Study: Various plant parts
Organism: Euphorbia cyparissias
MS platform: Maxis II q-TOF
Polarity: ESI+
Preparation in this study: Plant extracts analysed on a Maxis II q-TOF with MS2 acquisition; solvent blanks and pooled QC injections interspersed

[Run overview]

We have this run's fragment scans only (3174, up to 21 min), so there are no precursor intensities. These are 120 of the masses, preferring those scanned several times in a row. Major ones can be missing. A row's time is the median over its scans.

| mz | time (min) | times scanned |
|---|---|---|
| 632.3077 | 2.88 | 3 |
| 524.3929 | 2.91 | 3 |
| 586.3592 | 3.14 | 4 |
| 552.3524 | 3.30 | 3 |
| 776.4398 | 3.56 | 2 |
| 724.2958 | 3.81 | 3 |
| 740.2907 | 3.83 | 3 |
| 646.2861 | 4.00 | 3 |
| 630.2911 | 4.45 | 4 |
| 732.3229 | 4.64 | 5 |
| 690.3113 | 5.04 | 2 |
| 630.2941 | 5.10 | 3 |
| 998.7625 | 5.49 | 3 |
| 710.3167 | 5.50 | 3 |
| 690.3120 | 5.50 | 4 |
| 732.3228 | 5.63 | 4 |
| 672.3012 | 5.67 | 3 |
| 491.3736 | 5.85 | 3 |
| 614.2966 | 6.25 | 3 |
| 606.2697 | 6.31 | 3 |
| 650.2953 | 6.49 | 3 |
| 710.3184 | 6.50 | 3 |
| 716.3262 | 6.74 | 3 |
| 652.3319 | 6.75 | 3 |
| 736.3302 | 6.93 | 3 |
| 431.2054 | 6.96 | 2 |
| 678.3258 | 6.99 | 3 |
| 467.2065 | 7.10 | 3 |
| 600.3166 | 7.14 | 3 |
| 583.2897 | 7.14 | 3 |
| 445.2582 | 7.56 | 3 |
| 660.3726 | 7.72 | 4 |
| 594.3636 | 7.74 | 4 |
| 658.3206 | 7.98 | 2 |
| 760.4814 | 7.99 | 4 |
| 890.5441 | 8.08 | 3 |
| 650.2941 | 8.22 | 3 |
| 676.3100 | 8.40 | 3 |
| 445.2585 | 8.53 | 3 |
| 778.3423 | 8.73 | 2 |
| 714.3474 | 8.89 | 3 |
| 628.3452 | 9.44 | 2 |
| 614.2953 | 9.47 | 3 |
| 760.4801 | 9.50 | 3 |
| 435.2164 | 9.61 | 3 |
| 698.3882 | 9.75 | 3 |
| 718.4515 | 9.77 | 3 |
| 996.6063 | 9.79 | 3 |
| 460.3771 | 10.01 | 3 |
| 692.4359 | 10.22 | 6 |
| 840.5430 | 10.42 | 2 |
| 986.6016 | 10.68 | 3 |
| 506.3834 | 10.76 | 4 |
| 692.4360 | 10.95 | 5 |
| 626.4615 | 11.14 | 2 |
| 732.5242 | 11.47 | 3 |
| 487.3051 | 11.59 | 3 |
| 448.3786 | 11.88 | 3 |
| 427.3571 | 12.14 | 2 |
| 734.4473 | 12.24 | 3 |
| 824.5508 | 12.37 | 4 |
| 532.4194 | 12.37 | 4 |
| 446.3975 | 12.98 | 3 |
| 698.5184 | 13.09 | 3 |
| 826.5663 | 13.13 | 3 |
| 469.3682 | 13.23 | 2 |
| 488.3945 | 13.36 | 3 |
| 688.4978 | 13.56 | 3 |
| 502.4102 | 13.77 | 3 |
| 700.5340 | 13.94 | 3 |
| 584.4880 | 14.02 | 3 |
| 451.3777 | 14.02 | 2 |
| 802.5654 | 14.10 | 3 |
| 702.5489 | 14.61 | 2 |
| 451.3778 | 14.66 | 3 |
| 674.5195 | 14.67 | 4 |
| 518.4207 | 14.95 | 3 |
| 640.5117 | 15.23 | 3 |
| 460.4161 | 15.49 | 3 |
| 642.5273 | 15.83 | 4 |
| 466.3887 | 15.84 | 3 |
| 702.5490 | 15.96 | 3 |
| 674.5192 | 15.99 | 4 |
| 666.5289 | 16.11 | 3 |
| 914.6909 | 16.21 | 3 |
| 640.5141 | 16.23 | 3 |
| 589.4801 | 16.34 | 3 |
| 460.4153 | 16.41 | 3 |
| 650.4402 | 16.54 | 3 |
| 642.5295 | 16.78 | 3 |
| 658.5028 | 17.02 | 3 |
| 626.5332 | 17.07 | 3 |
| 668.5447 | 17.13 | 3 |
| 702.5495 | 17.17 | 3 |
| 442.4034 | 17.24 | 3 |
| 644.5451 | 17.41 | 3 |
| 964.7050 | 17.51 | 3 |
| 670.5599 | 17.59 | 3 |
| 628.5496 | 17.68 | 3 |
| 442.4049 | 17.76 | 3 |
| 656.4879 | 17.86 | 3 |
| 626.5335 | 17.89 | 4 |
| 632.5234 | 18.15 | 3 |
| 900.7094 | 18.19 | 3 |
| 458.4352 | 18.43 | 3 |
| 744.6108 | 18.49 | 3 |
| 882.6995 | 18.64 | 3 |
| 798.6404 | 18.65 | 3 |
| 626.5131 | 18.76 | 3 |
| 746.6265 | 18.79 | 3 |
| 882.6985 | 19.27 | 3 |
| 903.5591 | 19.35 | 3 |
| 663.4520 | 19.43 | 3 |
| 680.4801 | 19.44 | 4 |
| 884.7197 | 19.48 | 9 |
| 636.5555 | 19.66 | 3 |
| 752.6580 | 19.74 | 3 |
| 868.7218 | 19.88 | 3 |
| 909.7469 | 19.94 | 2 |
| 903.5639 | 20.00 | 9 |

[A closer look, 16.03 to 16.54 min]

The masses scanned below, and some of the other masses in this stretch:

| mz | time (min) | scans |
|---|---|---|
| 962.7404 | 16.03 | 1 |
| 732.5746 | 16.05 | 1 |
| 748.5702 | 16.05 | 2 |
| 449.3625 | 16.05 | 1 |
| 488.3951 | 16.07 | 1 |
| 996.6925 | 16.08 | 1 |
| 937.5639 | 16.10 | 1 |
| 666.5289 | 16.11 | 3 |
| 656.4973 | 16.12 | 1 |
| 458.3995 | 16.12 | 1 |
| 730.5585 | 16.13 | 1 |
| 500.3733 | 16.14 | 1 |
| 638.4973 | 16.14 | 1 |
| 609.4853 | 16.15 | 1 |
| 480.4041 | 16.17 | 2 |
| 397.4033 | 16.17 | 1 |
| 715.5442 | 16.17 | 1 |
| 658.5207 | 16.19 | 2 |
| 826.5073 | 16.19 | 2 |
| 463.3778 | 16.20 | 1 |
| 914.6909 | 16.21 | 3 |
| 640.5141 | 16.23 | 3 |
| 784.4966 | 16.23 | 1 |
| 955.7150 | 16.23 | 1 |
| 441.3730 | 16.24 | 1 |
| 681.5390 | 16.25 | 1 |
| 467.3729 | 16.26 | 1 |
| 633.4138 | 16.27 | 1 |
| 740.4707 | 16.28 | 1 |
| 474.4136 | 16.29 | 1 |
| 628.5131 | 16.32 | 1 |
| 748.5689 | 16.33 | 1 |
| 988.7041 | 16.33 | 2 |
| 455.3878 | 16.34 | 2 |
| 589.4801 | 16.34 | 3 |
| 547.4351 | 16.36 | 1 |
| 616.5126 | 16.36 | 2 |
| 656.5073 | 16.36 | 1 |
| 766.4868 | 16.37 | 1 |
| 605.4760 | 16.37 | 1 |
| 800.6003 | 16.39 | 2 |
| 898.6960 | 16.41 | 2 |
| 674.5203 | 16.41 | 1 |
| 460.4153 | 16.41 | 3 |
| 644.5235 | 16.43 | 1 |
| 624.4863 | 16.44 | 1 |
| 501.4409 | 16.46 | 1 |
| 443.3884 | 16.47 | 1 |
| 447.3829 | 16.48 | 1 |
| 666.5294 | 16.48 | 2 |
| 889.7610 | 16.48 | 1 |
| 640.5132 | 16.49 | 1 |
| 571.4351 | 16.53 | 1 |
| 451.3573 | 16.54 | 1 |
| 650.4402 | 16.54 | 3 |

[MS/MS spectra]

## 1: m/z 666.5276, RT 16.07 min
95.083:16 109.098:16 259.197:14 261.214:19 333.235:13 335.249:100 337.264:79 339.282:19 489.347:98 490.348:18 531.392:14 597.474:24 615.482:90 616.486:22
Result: Tentative composition C39H72NO7+. A better scan would help confirm this. Much of the strong signal is not assigned to this ion.

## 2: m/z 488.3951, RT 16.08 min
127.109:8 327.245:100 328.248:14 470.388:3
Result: Ion formula C27H54NO6+; adduct and structure open. A better scan would help confirm this. Much of the strong signal is not assigned to this ion.

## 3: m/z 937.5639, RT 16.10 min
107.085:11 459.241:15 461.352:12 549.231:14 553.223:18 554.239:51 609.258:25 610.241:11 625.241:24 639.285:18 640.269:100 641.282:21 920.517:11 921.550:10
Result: Unknown.

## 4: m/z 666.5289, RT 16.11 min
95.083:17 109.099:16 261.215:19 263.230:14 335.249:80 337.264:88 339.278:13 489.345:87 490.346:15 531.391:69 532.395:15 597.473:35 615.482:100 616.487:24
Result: Tentative composition C39H72NO7+. A better scan would help confirm this. Much of the strong signal is not assigned to this ion.

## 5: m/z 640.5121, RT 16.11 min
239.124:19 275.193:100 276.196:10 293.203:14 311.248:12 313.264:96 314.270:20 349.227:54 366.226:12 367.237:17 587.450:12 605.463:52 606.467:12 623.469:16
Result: Tentative composition C37H70NO7+. Another ion of the same compound would help confirm this. Much of the strong signal is not assigned to this ion.

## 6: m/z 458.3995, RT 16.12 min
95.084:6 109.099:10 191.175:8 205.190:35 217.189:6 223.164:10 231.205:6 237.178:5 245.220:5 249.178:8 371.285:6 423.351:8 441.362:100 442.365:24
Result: Ion C30H52NO2+, likely [M+NH4]+ of C30H48O2; structure open.

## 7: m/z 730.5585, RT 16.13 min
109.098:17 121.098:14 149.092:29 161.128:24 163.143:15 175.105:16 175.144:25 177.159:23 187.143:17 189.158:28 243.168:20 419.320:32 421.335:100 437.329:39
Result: Tentative composition C44H76NO7+. Another ion of the same compound would help confirm this. Much of the strong signal is not assigned to this ion.

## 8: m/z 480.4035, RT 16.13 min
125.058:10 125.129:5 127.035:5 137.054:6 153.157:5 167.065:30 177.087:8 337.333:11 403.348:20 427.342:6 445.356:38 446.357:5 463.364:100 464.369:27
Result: Tentative composition C29H54NO4+. A better scan would help confirm this.

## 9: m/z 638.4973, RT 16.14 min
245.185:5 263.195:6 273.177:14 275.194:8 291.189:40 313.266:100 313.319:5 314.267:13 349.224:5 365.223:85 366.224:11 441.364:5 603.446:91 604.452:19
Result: Tentative composition C37H68NO7+. A better scan would help confirm this.

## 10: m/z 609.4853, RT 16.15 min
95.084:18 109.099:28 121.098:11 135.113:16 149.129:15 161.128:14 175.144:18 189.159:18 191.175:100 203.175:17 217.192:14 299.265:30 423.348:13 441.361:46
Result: Tentative composition C40H65O4+. A better scan would help confirm this. Much of the strong signal is not assigned to this ion.

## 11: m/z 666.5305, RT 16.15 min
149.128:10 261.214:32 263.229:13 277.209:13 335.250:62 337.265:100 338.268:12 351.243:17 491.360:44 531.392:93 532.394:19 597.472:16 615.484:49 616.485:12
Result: Tentative composition C39H72NO7+. A better scan would help confirm this. Much of the strong signal is not assigned to this ion.

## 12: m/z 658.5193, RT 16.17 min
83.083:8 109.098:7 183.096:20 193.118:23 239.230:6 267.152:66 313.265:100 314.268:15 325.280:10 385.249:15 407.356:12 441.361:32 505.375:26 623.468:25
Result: Ion formula C37H72NO8+; adduct and structure open. A better scan would help confirm this. Much of the strong signal is not assigned to this ion.

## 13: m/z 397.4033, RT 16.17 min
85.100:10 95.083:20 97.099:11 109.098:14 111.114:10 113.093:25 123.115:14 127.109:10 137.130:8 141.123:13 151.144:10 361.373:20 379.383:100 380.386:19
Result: Ion formula C26H53O2+; adduct and structure open. A better scan would help confirm this. Much of the strong signal is not assigned to this ion.

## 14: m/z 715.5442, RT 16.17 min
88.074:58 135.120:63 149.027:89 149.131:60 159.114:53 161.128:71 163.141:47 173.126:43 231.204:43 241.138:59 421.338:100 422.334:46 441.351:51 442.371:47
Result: Tentative composition C39H75N2O9+. Another ion of the same compound would help confirm this.
Fragment ions: 149.131 C11H17+; 159.114 C7H15N2O2+; 161.128 C7H17N2O2+; 231.204 C12H27N2O2+; 241.138 C8H21N2O6+; 441.351 C26H49O5+

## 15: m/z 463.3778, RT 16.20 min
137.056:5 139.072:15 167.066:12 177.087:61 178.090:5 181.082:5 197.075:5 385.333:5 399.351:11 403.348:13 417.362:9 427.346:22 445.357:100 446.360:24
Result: Ion C29H51O4+, likely [M+H]+ of C29H50O4; structure open. Much of the strong signal is not assigned to this ion.

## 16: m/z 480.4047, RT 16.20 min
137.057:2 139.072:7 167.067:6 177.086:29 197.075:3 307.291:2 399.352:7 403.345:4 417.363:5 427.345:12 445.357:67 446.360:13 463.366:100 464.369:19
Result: Comes out with scan 15, and the two masses fit one molecule, C29H50O4, as [M+H]+ there and [M+NH4]+ here. That would make the ion C29H54NO4+.

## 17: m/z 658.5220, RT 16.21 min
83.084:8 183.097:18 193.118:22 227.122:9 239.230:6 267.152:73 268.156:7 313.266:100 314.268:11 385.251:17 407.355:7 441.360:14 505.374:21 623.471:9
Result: Ion formula C37H72NO8+; adduct and structure open. A better scan would help confirm this. Much of the strong signal is not assigned to this ion.

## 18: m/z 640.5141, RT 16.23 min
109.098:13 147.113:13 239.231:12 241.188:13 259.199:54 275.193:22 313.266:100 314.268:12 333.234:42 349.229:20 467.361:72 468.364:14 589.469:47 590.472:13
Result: Tentative composition C37H70NO7+. Another ion of the same compound would help confirm this. Much of the strong signal is not assigned to this ion.

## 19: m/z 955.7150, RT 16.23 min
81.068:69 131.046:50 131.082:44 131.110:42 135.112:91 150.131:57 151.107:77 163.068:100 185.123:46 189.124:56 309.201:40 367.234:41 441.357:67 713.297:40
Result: Tentative composition C60H100KO6+. Another ion of the same compound would help confirm this.

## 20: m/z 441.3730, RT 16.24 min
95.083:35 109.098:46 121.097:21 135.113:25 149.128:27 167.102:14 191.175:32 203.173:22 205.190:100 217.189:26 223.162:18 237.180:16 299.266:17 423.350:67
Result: Ion formula C30H49O2+; adduct and structure open. Much of the strong signal is not assigned to this ion.

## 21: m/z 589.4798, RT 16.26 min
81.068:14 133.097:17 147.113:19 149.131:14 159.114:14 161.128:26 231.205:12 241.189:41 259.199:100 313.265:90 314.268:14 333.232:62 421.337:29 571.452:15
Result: Tentative composition C37H65O5+. A better scan would help confirm this. Much of the strong signal is not assigned to this ion.

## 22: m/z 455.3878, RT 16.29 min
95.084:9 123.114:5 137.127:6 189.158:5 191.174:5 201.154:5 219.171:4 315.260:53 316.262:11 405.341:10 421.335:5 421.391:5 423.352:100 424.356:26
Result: Tentative composition C31H51O2+. A better scan would help confirm this. Much of the strong signal is not assigned to this ion.

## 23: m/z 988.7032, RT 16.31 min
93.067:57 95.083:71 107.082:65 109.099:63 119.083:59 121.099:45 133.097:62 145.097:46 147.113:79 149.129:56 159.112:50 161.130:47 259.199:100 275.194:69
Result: Tentative composition C57H96NO12+. What was isolated is the M+2 isotope of that ion.

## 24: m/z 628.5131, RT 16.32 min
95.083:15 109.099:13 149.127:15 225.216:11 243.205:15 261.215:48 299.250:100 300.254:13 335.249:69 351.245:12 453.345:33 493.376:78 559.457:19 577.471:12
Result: Ion formula C36H70NO7+; adduct and structure open. A better scan would help confirm this. Much of the strong signal is not assigned to this ion.

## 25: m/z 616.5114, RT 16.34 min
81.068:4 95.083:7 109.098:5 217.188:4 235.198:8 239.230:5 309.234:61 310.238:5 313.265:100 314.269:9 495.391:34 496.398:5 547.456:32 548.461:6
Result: Tentative composition C35H70NO7+. A better scan would help confirm this. Much of the strong signal is not assigned to this ion.

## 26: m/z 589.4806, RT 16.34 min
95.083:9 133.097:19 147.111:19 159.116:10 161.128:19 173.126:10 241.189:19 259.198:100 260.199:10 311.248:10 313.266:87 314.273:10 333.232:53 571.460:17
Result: Ion formula C37H65O5+; adduct and structure open. A better scan would help confirm this. Much of the strong signal is not assigned to this ion.

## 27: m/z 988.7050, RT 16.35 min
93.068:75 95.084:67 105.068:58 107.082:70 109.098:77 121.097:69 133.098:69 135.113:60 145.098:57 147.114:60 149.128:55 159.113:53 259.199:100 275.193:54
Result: Tentative composition C57H96NO12+. What was isolated is the M+2 isotope of that ion.

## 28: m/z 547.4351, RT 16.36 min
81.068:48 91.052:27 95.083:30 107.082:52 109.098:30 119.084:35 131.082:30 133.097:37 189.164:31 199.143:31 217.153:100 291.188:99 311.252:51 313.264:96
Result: Tentative composition C34H59O5+. A better scan would help confirm this.

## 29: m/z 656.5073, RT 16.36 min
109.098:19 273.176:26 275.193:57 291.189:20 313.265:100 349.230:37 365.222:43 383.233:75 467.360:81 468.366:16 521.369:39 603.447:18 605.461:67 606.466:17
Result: Tentative composition C37H70NO8+. A better scan would help confirm this. Much of the strong signal is not assigned to this ion.

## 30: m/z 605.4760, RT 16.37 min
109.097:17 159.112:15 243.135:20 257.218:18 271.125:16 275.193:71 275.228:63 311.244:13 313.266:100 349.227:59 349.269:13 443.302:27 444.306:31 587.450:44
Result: Tentative composition C37H65O6+. A better scan would help confirm this. Much of the strong signal is not assigned to this ion.

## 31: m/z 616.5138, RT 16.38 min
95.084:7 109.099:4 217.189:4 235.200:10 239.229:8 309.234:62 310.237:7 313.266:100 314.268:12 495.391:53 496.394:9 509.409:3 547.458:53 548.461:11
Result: Tentative composition C35H70NO7+. A better scan would help confirm this. Much of the strong signal is not assigned to this ion.

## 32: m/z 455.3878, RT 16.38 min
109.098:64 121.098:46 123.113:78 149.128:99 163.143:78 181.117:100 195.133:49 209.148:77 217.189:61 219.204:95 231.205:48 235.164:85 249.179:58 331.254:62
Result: Tentative composition C31H51O2+. A better scan would help confirm this. Much of the strong signal is not assigned to this ion.

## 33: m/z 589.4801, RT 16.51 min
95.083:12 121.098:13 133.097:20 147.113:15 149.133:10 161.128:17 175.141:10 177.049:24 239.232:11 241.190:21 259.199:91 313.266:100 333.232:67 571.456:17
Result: Tentative composition C37H65O5+. A better scan would help confirm this. Much of the strong signal is not assigned to this ion.

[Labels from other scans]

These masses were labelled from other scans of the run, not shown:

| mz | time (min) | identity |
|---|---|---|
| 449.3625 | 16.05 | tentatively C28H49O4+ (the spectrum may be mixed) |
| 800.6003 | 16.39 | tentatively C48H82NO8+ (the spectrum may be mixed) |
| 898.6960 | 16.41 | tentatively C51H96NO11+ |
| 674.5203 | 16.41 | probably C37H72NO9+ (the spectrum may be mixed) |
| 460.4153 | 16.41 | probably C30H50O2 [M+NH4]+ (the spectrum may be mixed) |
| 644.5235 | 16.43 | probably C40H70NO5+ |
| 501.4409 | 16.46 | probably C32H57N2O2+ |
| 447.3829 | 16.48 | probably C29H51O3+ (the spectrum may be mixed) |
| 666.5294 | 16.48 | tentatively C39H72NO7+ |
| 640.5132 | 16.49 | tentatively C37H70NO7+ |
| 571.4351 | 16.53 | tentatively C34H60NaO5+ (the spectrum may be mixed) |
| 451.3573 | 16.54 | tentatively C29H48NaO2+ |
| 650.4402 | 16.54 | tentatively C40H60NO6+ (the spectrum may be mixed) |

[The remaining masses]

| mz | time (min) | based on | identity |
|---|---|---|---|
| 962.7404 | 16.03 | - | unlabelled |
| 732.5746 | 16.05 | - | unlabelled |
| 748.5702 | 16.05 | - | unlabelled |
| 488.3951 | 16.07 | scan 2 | probably C27H54NO6+ (the spectrum may be mixed) |
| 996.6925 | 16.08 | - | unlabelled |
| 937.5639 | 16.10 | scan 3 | unlabelled |
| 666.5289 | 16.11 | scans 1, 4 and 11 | tentatively C39H72NO7+ (the spectrum may be mixed) |
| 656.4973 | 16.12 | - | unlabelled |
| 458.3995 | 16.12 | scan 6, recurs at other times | probably C30H48O2 [M+NH4]+ (perhaps background, or a peak's tail) |
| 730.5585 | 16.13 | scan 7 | tentatively C44H76NO7+ (the spectrum may be mixed) |
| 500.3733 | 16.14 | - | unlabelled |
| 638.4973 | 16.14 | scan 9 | tentatively C37H68NO7+ |
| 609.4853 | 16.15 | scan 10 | tentatively C40H65O4+ (the spectrum may be mixed) |
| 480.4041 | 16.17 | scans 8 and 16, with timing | probably [M+NH4]+ of the molecule that gives 463.3778 (C29H50O4) |
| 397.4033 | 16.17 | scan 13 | probably C26H53O2+ (the spectrum may be mixed) |
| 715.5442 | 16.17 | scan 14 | tentatively C39H75N2O9+ |
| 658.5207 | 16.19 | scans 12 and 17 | probably C37H72NO8+ (the spectrum may be mixed) |
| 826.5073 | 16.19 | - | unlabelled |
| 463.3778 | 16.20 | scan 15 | probably C29H50O4 [M+H]+ (the spectrum may be mixed) |
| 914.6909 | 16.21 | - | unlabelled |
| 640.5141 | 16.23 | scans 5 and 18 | tentatively C37H70NO7+ (the spectrum may be mixed) |
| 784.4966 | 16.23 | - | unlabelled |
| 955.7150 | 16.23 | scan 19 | tentatively C60H100KO6+ |
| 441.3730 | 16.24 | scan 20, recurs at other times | probably C30H49O2+ (the spectrum may be mixed) (perhaps background, or a peak's tail) |
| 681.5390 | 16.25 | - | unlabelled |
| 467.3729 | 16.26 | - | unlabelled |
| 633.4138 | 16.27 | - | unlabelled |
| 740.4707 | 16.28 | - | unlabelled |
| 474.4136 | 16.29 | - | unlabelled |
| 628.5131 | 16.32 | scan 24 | probably C36H70NO7+ (the spectrum may be mixed) |
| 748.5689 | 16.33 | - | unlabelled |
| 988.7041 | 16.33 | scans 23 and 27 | perhaps an isotope peak of C57H96NO12+ |
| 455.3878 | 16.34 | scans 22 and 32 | tentatively C31H51O2+ (the spectrum may be mixed) |
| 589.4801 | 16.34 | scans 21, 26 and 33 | tentatively C37H65O5+ (the spectrum may be mixed) |
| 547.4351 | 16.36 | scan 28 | tentatively C34H59O5+ |
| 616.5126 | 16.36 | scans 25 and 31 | tentatively C35H70NO7+ (the spectrum may be mixed) |
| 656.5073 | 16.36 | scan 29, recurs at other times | tentatively C37H70NO8+ (the spectrum may be mixed) (perhaps background, or a peak's tail) |
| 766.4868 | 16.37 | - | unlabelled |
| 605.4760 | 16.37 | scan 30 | tentatively C37H65O6+ (the spectrum may be mixed) |
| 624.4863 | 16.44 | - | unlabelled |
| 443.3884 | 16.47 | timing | probably [M+H]+ of the molecule that gives 460.4153 (C30H50O2) |
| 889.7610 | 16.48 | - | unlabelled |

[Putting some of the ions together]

- At 16.20 min, 2 masses probably come from one molecule, C29H50O4: 463.3778 [M+H]+ and 480.4041 [M+NH4]+.
- At 16.41 min, 2 masses probably come from one molecule, C30H50O2: 460.4153 [M+NH4]+ and 443.3884 [M+H]+.